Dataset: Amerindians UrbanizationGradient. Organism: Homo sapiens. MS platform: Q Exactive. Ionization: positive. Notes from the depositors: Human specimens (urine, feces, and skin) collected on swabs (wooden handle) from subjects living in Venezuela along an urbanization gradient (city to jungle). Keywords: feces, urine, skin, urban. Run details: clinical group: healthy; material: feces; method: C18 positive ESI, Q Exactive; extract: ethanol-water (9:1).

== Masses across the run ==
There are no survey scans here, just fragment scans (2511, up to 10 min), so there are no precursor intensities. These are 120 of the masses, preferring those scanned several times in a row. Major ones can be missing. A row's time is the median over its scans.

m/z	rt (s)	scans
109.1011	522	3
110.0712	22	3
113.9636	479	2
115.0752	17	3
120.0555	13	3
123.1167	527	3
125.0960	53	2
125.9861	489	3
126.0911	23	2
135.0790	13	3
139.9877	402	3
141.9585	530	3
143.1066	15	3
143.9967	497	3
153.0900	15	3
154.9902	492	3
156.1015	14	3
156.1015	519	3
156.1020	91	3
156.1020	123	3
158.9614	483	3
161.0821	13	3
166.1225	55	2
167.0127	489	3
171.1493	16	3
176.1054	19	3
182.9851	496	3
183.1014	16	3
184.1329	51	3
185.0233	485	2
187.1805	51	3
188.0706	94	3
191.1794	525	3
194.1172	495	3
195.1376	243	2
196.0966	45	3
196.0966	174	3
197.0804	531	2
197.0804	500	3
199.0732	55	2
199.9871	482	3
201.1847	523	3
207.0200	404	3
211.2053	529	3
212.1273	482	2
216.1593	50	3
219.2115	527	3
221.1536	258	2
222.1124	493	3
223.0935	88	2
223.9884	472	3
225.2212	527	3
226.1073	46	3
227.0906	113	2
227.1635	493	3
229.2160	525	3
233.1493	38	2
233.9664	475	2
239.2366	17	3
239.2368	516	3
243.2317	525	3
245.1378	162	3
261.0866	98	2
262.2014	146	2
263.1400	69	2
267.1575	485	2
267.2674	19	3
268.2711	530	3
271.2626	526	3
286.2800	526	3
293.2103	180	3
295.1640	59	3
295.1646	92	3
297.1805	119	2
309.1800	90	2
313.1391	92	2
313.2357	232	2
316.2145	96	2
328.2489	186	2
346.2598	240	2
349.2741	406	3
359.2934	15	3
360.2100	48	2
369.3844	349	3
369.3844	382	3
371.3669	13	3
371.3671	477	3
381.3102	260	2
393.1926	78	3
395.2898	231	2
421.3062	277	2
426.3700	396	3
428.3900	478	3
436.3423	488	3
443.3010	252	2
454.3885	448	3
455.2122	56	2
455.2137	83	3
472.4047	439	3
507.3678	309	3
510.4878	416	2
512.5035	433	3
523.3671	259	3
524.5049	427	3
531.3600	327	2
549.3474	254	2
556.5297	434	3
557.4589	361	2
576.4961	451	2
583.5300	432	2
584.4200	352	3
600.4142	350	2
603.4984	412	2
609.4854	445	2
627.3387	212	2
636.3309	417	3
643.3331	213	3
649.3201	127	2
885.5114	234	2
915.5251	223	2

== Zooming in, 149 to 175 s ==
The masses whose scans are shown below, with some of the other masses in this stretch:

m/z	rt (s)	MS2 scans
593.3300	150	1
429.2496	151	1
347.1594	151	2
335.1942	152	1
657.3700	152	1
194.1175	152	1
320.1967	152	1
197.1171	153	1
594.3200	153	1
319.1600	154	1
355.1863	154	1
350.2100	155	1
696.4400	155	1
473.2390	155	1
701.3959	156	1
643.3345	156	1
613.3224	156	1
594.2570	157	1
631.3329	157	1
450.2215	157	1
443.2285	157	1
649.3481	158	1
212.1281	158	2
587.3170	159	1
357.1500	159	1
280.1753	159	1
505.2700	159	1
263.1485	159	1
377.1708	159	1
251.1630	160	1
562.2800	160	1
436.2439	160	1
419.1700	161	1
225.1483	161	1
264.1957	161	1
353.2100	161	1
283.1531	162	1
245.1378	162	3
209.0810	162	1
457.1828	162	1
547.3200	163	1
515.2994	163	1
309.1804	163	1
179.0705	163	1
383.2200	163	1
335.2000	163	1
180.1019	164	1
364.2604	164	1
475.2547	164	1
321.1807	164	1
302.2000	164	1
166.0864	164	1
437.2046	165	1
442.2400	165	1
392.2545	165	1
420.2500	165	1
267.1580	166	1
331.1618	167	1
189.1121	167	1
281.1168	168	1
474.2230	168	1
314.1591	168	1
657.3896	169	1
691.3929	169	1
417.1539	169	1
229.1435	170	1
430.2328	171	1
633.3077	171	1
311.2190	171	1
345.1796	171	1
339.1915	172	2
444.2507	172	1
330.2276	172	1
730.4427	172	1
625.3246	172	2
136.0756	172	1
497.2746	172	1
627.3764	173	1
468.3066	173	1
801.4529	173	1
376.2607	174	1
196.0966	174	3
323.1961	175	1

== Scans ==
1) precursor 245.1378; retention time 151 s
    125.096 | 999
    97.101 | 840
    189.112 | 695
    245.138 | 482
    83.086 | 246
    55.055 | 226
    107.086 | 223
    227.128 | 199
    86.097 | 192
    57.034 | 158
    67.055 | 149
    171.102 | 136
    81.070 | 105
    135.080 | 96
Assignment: Level 4: C12H20O5 | [M+H]+.
Peak assignments:
  245.138 C12H21O5+ (precursor)
  227.128 C12H19O4+ loss of H2O
  189.112 C9H17O4+ loss of C3H4O
  171.102 C9H15O3+ loss of C3H6O2
  135.080 C9H11O+
  125.096 C8H13O+
  107.086 C8H11+
  97.101 C7H13+
  83.086 C6H11+
  81.070 C6H9+
  67.055 C5H7+
  57.034 C3H5O+
  55.055 C4H7+

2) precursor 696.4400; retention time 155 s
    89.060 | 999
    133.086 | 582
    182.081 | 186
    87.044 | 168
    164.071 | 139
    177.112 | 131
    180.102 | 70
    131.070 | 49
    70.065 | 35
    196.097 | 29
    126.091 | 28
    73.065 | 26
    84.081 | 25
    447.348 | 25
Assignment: [M+NH4]+ of C30H62O16, probably HO-PEG15-OH, OCCOCCOCCOCCOCCOCCOCCOCCOCCOCCOCCOCCOCCOCCOCCO.
Peak assignments:
  182.081 C9H12NO3+
  180.102 C10H14NO2+
  177.112 C8H17O4+ from *CCOCCOCCOCCO
  164.071 C9H10NO2+
  133.086 C6H13O3+ from *CCOCCOCCO
  131.070 C6H11O3+
  89.060 C4H9O2+ from *CCOCCO
  87.044 C4H7O2+
Ranked candidates for C30H62O16 [M+NH4]+:
  HO-PEG15-OH, OCCOCCOCCOCCOCCOCCOCCOCCOCCOCCOCCOCCOCCOCCOCCO, p=86%
  not listed, p=14%

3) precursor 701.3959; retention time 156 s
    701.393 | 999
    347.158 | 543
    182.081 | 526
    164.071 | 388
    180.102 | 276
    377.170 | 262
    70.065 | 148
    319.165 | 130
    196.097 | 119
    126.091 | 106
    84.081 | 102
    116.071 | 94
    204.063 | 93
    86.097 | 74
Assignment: Elutes with scan 2, and the two masses fit one molecule, C30H62O16, as [M+NH4]+ there and [M+Na]+ here. Without that clue: Low-mass fragments fit 116.071 C5H10NO2+, 86.097 C5H12N+, 84.081 C5H10N+, 70.065 C4H8N+. Possible markers: 84.081 (lysine or pipecolate immonium), 70.065 (proline immonium). No formula scored well. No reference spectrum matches.

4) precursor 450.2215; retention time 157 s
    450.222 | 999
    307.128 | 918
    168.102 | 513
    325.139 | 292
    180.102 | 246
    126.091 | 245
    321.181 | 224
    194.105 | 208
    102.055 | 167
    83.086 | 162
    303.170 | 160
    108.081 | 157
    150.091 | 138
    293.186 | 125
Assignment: Best ion formula, uncertain: C22H32N3O7+. A better scan would help confirm this.
Peak assignments:
  450.222 C22H32N3O7+ (precursor)
  325.139 C15H21N2O6+
  321.181 C17H25N2O4+
  307.128 C15H19N2O5+
  303.170 C17H23N2O3+
  293.186 C16H25N2O3+
  194.105 C10H14N2O2+•
  180.102 C10H14NO2+
  168.102 C9H14NO2+
  150.091 C9H12NO+
  126.091 C7H12NO+
  108.081 C7H10N+
  102.055 C4H8NO2+
  83.086 C6H11+

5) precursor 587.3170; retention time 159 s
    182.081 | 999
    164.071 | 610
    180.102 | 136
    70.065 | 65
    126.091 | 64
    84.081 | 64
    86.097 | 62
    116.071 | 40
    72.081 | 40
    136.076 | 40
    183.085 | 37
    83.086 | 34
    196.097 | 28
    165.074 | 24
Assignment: Low-mass fragments fit 86.097 C5H12N+, 84.081 C5H10N+, 70.065 C4H8N+. No formula scored well. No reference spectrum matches.

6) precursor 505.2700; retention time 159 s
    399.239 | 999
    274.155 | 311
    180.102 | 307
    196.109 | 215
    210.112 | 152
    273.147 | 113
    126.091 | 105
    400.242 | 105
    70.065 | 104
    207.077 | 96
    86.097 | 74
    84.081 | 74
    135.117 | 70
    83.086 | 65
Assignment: Low-mass fragments fit 86.097 C5H12N+, 84.081 C5H10N+, 83.086 C6H11+, 70.065 C4H8N+. Tentative formulas, best first: C30H37N2O5+ 0.10. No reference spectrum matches.

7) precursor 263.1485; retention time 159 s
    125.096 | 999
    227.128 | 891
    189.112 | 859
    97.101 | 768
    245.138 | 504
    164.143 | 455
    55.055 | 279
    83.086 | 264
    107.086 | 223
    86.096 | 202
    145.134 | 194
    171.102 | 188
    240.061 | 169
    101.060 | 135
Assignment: Mass differences fit H2O to 245.138, 2 H2O to 227.128, C6H12O6 to 83.086. Low-mass fragments fit 164.143 C11H18N+, 97.101 C7H13+, 86.096 C5H12N+, 83.086 C6H11+, 55.055 C4H7+. Possible markers: 86.096 (leucine or isoleucine immonium). No formula scored well. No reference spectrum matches.

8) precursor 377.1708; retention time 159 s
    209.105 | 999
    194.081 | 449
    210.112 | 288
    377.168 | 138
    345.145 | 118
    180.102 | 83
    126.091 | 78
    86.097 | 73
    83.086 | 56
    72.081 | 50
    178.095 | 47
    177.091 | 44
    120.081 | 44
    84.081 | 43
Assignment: Mass differences fit CH4O to 345.145. Low-mass fragments fit 86.097 C5H12N+, 83.086 C6H11+. Tentative formulas, best first: C19H25N2O6+ 0.32. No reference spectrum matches.

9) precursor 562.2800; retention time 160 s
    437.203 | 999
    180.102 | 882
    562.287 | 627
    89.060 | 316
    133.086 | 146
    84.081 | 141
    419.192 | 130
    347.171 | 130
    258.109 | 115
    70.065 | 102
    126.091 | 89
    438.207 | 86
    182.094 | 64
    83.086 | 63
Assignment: Low-mass fragments fit 89.060 C4H9O2+, 84.081 C5H10N+, 83.086 C6H11+, 70.065 C4H8N+. Possible markers: 89.060 (polyethylene glycol unit). No formula scored well. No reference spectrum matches.

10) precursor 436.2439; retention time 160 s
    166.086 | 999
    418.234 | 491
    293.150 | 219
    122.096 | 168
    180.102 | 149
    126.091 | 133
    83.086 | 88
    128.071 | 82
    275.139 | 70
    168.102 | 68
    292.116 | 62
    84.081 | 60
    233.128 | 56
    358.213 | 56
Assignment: C22H34N3O6+; most likely C22H33N3O6 as [M+H]+. No structure assigned.
Peak assignments:
  418.234 C22H32N3O5+ loss of H2O
  358.213 C20H28N3O3+ loss of C2H6O3
  293.150 C15H21N2O4+
  292.116 C15H18NO5+
  275.139 C15H19N2O3+
  233.128 C13H17N2O2+
  180.102 C10H14NO2+
  168.102 C9H14NO2+
  166.086 C9H12NO2+
  128.071 C6H10NO2+
  126.091 C7H12NO+
  122.096 C8H12N+
  84.081 C5H10N+
  83.086 C6H11+

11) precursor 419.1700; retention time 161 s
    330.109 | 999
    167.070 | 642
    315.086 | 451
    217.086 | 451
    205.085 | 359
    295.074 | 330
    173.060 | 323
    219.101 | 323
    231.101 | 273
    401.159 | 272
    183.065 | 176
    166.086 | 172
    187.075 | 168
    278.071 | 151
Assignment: Likely syringaresinol, COc1cc(C2OCC3C(c4cc(OC)c(O)c(OC)c4)OCC23)cc(OC)c1O or a close isomer (C22H26O8, [M+H]+).
Peak assignments:
  401.159 C22H25O7+ loss of H2O
  330.109 C18H18O6+•
  315.086 C17H15O6+
  231.101 C14H15O3+
  219.101 C13H15O3+
  217.086 C13H13O3+
  205.085 C12H13O3+
  187.075 C12H11O2+
  183.065 C9H11O4+
  173.060 C11H9O2+
  167.070 C9H11O3+
Ranked candidates for C22H26O8 [M+H]+:
  syringaresinol, COc1cc(C2OCC3C(c4cc(OC)c(O)c(OC)c4)OCC23)cc(OC)c1O, p=39%
  not listed, p=61%

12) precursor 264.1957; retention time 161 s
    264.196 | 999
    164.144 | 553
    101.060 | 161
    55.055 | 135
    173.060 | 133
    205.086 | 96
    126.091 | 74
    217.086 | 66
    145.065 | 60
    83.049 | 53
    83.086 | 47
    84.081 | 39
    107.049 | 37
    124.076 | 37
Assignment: Best ion formula, uncertain: C16H26NO2+.
Peak assignments:
  264.196 C16H26NO2+ (precursor)
  164.144 C11H18N+
  145.065 C10H9O+
  126.091 C7H12NO+
  124.076 C7H10NO+
  107.049 C7H7O+
  101.060 C5H9O2+
  84.081 C5H10N+
  83.086 C6H11+
  83.049 C5H7O+
  55.055 C4H7+

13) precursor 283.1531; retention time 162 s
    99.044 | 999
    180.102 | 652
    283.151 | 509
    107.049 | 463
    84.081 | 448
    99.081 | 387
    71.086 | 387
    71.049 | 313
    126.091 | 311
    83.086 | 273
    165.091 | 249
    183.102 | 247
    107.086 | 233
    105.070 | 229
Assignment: Low-mass fragments fit 107.086 C8H11+, 105.070 C8H9+, 84.081 C5H10N+, 83.086 C6H11+, 71.086 C5H11+. Possible markers: 84.081 (lysine or pipecolate immonium). No formula scored well. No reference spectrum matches.

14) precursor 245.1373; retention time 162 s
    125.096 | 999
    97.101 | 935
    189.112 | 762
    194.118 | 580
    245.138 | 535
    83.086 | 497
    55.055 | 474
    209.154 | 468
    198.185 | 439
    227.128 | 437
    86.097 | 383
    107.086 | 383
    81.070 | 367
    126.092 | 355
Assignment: Mass differences fit H2O to 227.128, C6H10O5 to 83.086. Low-mass fragments fit 107.086 C8H11+, 97.101 C7H13+, 86.097 C5H12N+, 83.086 C6H11+, 81.070 C6H9+, 55.055 C4H7+. Possible markers: 86.097 (leucine or isoleucine immonium). No formula scored well. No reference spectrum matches.

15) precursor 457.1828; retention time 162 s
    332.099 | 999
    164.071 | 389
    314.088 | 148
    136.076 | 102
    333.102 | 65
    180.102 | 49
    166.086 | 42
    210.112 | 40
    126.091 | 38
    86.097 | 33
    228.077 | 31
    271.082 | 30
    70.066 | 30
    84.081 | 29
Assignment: No formula scored well. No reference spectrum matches.

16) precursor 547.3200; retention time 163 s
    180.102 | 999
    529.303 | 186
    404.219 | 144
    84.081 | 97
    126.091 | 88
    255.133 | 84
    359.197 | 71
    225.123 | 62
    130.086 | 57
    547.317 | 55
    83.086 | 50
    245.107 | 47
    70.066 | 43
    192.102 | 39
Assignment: Low-mass fragments fit 84.081 C5H10N+. Tentative formulas, best first: C30H47N2O5S+ 0.19. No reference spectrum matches.

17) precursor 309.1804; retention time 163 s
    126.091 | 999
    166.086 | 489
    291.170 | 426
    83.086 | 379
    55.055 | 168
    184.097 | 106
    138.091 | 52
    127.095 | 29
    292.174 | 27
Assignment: Best ion formula, uncertain: C16H25N2O4+. A better scan would help confirm this.
Peak assignments:
  291.170 C16H23N2O3+ loss of H2O
  184.097 C9H14NO3+
  166.086 C9H12NO2+
  138.091 C8H12NO+
  126.091 C7H12NO+
  83.086 C6H11+
  55.055 C4H7+

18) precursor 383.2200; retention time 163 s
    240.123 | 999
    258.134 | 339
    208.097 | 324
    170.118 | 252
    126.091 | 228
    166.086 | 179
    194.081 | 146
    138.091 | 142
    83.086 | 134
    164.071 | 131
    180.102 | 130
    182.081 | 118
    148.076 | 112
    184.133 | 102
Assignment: Best ion formula, uncertain: C19H31N2O6+.
Peak assignments:
  258.134 C12H20NO5+
  240.123 C12H18NO4+
  208.097 C11H14NO3+
  194.081 C10H12NO3+
  184.133 C10H18NO2+
  182.081 C9H12NO3+
  180.102 C10H14NO2+
  170.118 C9H16NO2+
  166.086 C9H12NO2+
  164.071 C9H10NO2+
  148.076 C9H10NO+
  138.091 C8H12NO+
  126.091 C7H12NO+
  83.086 C6H11+

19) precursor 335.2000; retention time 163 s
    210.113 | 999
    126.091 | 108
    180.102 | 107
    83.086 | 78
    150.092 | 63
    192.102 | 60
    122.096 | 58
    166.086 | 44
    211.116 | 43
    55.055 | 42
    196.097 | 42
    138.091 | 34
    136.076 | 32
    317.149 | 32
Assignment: Low-mass fragments fit 122.096 C8H12N+, 83.086 C6H11+. No formula scored well. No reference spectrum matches.

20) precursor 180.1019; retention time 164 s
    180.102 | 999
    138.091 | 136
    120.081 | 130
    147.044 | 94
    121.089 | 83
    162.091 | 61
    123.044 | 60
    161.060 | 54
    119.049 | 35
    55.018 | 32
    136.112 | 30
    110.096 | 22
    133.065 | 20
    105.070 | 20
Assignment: Composition C10H14NO2+; not identified further.
Peak assignments:
  180.102 C10H14NO2+ (precursor)
  162.091 C10H12NO+ loss of H2O
  138.091 C8H12NO+ loss of C2H2O
  136.112 C9H14N+ loss of CO2
  133.065 C9H9O+ loss of CH5NO
  123.044 C7H7O2+ loss of C3H7N
  120.081 C8H10N+ loss of C2H4O2
  119.049 C8H7O+ loss of C2H7NO
  110.096 C7H12N+ loss of C3H2O2
  105.070 C8H9+ loss of C2H5NO2
  55.018 C3H3O+

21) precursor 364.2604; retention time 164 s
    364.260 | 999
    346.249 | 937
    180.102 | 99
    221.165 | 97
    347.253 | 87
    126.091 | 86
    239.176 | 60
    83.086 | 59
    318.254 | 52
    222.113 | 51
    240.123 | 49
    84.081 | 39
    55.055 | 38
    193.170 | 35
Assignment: Best ion formula, uncertain: C20H34N3O3+.
Peak assignments:
  364.260 C20H34N3O3+ (precursor)
  346.249 C20H32N3O2+ loss of H2O
  318.254 C19H32N3O+ loss of CH2O2
  239.176 C13H23N2O2+
  222.113 C12H16NO3+
  221.165 C13H21N2O+
  180.102 C10H14NO2+
  126.091 C7H12NO+
  84.081 C5H10N+
  83.086 C6H11+
  55.055 C4H7+

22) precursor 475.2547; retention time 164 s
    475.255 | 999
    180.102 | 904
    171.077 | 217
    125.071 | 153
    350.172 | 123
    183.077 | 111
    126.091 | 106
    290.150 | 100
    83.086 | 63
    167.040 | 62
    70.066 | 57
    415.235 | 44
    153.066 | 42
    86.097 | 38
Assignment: Low-mass fragments fit 83.086 C6H11+, 70.066 C4H8N+. Tentative formulas, best first: C24H35N4O6+ 0.20. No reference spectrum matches.

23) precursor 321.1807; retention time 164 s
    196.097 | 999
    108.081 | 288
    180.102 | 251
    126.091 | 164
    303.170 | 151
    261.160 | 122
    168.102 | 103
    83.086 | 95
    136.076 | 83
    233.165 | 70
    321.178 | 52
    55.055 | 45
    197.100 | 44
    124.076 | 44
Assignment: Best ion formula, uncertain: C17H25N2O4+.
Peak assignments:
  321.178 C17H25N2O4+ (precursor)
  303.170 C17H23N2O3+ loss of H2O
  261.160 C15H21N2O2+ loss of C2H4O2
  233.165 C14H21N2O+ loss of C3H4O3
  196.097 C10H14NO3+
  180.102 C10H14NO2+
  168.102 C9H14NO2+
  136.076 C8H10NO+
  126.091 C7H12NO+
  124.076 C7H10NO+
  108.081 C7H10N+
  83.086 C6H11+
  55.055 C4H7+

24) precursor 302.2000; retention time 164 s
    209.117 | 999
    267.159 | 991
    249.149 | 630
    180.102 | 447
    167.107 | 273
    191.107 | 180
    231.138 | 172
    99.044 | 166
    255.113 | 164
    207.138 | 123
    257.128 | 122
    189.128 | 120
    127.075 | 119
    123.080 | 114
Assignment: No formula scored well. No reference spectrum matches.

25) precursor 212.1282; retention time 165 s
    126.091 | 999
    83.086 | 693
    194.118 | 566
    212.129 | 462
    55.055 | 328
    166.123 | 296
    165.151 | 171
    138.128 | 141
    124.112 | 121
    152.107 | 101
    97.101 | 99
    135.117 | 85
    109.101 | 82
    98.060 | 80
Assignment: Composition C11H18NO3+; not identified further.
Peak assignments:
  212.129 C11H18NO3+ (precursor)
  194.118 C11H16NO2+ loss of H2O
  166.123 C10H16NO+ loss of CH2O2
  152.107 C9H14NO+ loss of C2H4O2
  138.128 C9H16N+ loss of C2H2O3
  126.091 C7H12NO+ loss of C4H6O2
  124.112 C8H14N+ loss of C3H4O3
  109.101 C8H13+
  98.060 C5H8NO+
  97.101 C7H13+
  83.086 C6H11+
  55.055 C4H7+

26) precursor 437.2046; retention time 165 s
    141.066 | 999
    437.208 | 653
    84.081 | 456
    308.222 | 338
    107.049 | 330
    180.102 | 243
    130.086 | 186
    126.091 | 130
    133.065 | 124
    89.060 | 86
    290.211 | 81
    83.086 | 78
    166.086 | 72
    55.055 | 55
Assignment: Low-mass fragments fit 89.060 C4H9O2+, 84.081 C5H10N+, 83.086 C6H11+, 55.055 C4H7+. Possible markers: 84.081 (lysine or pipecolate immonium). No formula scored well. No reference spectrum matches.

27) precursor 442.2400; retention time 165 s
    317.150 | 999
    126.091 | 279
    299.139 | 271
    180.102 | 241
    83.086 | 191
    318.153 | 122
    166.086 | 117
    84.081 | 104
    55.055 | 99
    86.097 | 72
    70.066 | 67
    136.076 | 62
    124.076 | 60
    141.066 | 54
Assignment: Low-mass fragments fit 86.097 C5H12N+, 84.081 C5H10N+, 83.086 C6H11+, 70.066 C4H8N+, 55.055 C4H7+. No formula scored well. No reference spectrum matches.

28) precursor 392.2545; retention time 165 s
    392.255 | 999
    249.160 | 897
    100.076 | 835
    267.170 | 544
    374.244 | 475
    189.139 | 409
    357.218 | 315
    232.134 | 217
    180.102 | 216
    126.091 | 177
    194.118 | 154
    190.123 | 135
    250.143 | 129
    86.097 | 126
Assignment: C21H34N3O4+; most likely C21H33N3O4 as [M+H]+. No structure assigned.
Peak assignments:
  392.255 C21H34N3O4+ (precursor)
  374.244 C21H32N3O3+ loss of H2O
  357.218 C21H29N2O3+ loss of H2O + NH3
  267.170 C14H23N2O3+
  250.143 C14H20NO3+
  249.160 C14H21N2O2+
  232.134 C14H18NO2+
  194.118 C11H16NO2+
  190.123 C12H16NO+
  189.139 C12H17N2+
  180.102 C10H14NO2+
  126.091 C7H12NO+
  100.076 C5H10NO+
  86.097 C5H12N+

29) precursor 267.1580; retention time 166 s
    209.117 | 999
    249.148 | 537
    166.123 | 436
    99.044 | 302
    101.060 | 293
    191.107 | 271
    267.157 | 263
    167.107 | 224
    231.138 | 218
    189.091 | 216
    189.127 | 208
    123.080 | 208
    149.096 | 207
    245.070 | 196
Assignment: C15H23O4+; most likely C15H22O4 as [M+H]+. No structure assigned.
Peak assignments:
  267.157 C15H23O4+ (precursor)
  249.148 C15H21O3+ loss of H2O
  231.138 C15H19O2+ loss of 2 H2O
  209.117 C12H17O3+ loss of C3H6O
  191.107 C12H15O2+ loss of C3H8O2
  189.127 C13H17O+ loss of C2H6O3
  189.091 C12H13O2+
  167.107 C10H15O2+
  149.096 C10H13O+
  123.080 C8H11O+
  101.060 C5H9O2+
  99.044 C5H7O2+

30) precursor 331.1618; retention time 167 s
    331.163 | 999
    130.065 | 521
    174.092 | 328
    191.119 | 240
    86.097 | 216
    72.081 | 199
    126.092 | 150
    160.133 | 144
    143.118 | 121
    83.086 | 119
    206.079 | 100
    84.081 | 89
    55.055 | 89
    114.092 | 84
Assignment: Low-mass fragments fit 130.065 C9H8N+, 86.097 C5H12N+, 84.081 C5H10N+, 83.086 C6H11+, 72.081 C4H10N+, 55.055 C4H7+. Possible markers: 130.065 (indole methylene), 86.097 (leucine or isoleucine immonium), 84.081 (lysine or pipecolate immonium). No formula scored well. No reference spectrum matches.

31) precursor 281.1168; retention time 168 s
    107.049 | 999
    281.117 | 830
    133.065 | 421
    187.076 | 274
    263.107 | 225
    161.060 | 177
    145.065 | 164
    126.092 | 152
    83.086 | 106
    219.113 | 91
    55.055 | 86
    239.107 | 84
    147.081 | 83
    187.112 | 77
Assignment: Composition C18H17O3+; not identified further. A better scan would help confirm this.
Peak assignments:
  281.117 C18H17O3+ (precursor)
  263.107 C18H15O2+ loss of H2O
  239.107 C16H15O2+ loss of C2H2O
  187.076 C12H11O2+ loss of C6H6O
  161.060 C10H9O2+
  147.081 C10H11O+
  145.065 C10H9O+
  133.065 C9H9O+
  107.049 C7H7O+
  83.086 C6H11+
  55.055 C4H7+

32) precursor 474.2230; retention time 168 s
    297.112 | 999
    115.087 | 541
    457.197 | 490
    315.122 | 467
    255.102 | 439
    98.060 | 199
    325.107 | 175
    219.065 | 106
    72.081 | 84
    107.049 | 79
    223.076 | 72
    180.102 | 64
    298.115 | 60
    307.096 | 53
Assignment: Best ion formula, uncertain: C24H32N3O7+.
Peak assignments:
  457.197 C24H29N2O7+ loss of NH3
  325.107 C19H17O5+
  315.122 C18H19O5+
  297.112 C18H17O4+
  255.102 C16H15O3+
  223.076 C15H11O2+
  219.065 C12H11O4+
  180.102 C10H14NO2+
  115.087 C5H11N2O+
  107.049 C7H7O+
  98.060 C5H8NO+
  72.081 C4H10N+

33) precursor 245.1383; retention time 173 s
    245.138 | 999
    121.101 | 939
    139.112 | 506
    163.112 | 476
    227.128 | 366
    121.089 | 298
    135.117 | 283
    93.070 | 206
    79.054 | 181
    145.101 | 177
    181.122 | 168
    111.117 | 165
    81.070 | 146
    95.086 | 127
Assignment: C12H21O5+; most likely C12H20O5 as [M+H]+. No structure assigned.
Peak assignments:
  245.138 C12H21O5+ (precursor)
  227.128 C12H19O4+ loss of H2O
  181.122 C11H17O2+ loss of CH2O2 + H2O
  163.112 C11H15O+
  145.101 C11H13+
  139.112 C9H15O+
  111.117 C8H15+
  95.086 C7H11+
  93.070 C7H9+
  81.070 C6H9+
  79.054 C6H7+
Ranked candidates for C12H20O5 [M+H]+:
  Pandangolide 1a, CC1CCCCCC(O)C(=O)C(O)CC(=O)O1, p=9%
  6-[5-(carboxymethyl)oxolan-2-yl]hexanoic acid, O=C(O)CCCCCC1CCC(CC(=O)O)O1, p=5%
  O=C(O)CCCCCCCC1OC(=O)CC1O, p=3%
  not listed, p=83%

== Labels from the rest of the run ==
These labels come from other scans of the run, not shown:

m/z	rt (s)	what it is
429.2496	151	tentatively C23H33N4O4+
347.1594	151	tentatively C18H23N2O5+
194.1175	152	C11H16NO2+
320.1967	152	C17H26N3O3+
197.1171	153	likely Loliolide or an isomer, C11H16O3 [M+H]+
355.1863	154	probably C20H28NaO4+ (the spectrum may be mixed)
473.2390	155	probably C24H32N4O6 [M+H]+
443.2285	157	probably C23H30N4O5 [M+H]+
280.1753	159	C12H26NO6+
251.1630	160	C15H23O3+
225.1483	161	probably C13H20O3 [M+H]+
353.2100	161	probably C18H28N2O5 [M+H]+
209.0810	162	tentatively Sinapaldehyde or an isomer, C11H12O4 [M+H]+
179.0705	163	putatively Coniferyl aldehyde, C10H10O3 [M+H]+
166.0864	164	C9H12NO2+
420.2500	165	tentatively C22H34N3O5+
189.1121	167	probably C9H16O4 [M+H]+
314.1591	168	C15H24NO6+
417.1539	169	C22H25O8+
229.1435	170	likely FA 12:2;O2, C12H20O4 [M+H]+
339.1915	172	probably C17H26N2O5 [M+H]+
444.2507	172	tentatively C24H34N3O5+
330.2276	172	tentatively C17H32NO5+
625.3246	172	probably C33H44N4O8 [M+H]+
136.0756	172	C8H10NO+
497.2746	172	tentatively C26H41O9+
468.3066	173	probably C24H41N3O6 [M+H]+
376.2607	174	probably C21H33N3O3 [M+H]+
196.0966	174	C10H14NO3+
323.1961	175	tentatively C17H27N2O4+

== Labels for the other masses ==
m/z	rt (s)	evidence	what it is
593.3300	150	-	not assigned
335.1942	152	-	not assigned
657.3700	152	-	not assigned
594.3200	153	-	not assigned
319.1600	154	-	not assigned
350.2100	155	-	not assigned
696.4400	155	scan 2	likely HO-PEG15-OH, C30H62O16 [M+NH4]+, usually a lab contaminant
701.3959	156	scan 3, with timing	probably [M+Na]+ of the molecule that gives 696.4400 (likely HO-PEG15-OH), usually a lab contaminant
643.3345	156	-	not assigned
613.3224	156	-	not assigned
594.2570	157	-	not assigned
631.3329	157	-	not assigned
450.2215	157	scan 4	tentatively C22H32N3O7+
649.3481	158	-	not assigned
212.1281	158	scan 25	C11H18NO3+
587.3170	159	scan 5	not assigned
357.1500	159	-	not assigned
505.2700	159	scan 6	not assigned
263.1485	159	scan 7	not assigned
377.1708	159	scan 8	not assigned
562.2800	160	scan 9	not assigned
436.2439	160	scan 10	probably C22H33N3O6 [M+H]+
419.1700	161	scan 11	likely syringaresinol or an isomer, C22H26O8 [M+H]+
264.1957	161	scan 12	tentatively C16H26NO2+
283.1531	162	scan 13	not assigned
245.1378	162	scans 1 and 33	probably C12H20O5 [M+H]+
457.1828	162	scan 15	not assigned
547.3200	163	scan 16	not assigned
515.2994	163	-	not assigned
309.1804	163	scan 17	tentatively C16H25N2O4+
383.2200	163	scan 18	tentatively C19H31N2O6+
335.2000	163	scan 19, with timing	probably [M+H-H2O]+ of the molecule that gives 353.2100 (C18H28N2O5)
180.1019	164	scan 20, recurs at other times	C10H14NO2+ (perhaps background, or a peak's tail)
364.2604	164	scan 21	tentatively C20H34N3O3+
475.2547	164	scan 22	not assigned
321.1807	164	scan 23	tentatively C17H25N2O4+
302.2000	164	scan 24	not assigned
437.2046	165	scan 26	not assigned
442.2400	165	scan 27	not assigned
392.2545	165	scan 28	probably C21H33N3O4 [M+H]+
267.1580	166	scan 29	probably C15H22O4 [M+H]+
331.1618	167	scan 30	not assigned
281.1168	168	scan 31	probably C18H17O3+
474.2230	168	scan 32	tentatively C24H32N3O7+
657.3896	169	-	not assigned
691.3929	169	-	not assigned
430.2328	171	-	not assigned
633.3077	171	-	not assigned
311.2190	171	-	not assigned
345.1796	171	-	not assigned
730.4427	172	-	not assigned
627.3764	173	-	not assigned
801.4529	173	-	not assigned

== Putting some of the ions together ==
- At 155 s, 2 masses probably come from one molecule, likely HO-PEG15-OH (C30H62O16), usually a lab contaminant: 696.4400 [M+NH4]+ and 701.3959 [M+Na]+.
- At 161 s, 2 masses probably come from one molecule, C18H28N2O5: 353.2100 [M+H]+ and 335.2000 [M+H-H2O]+.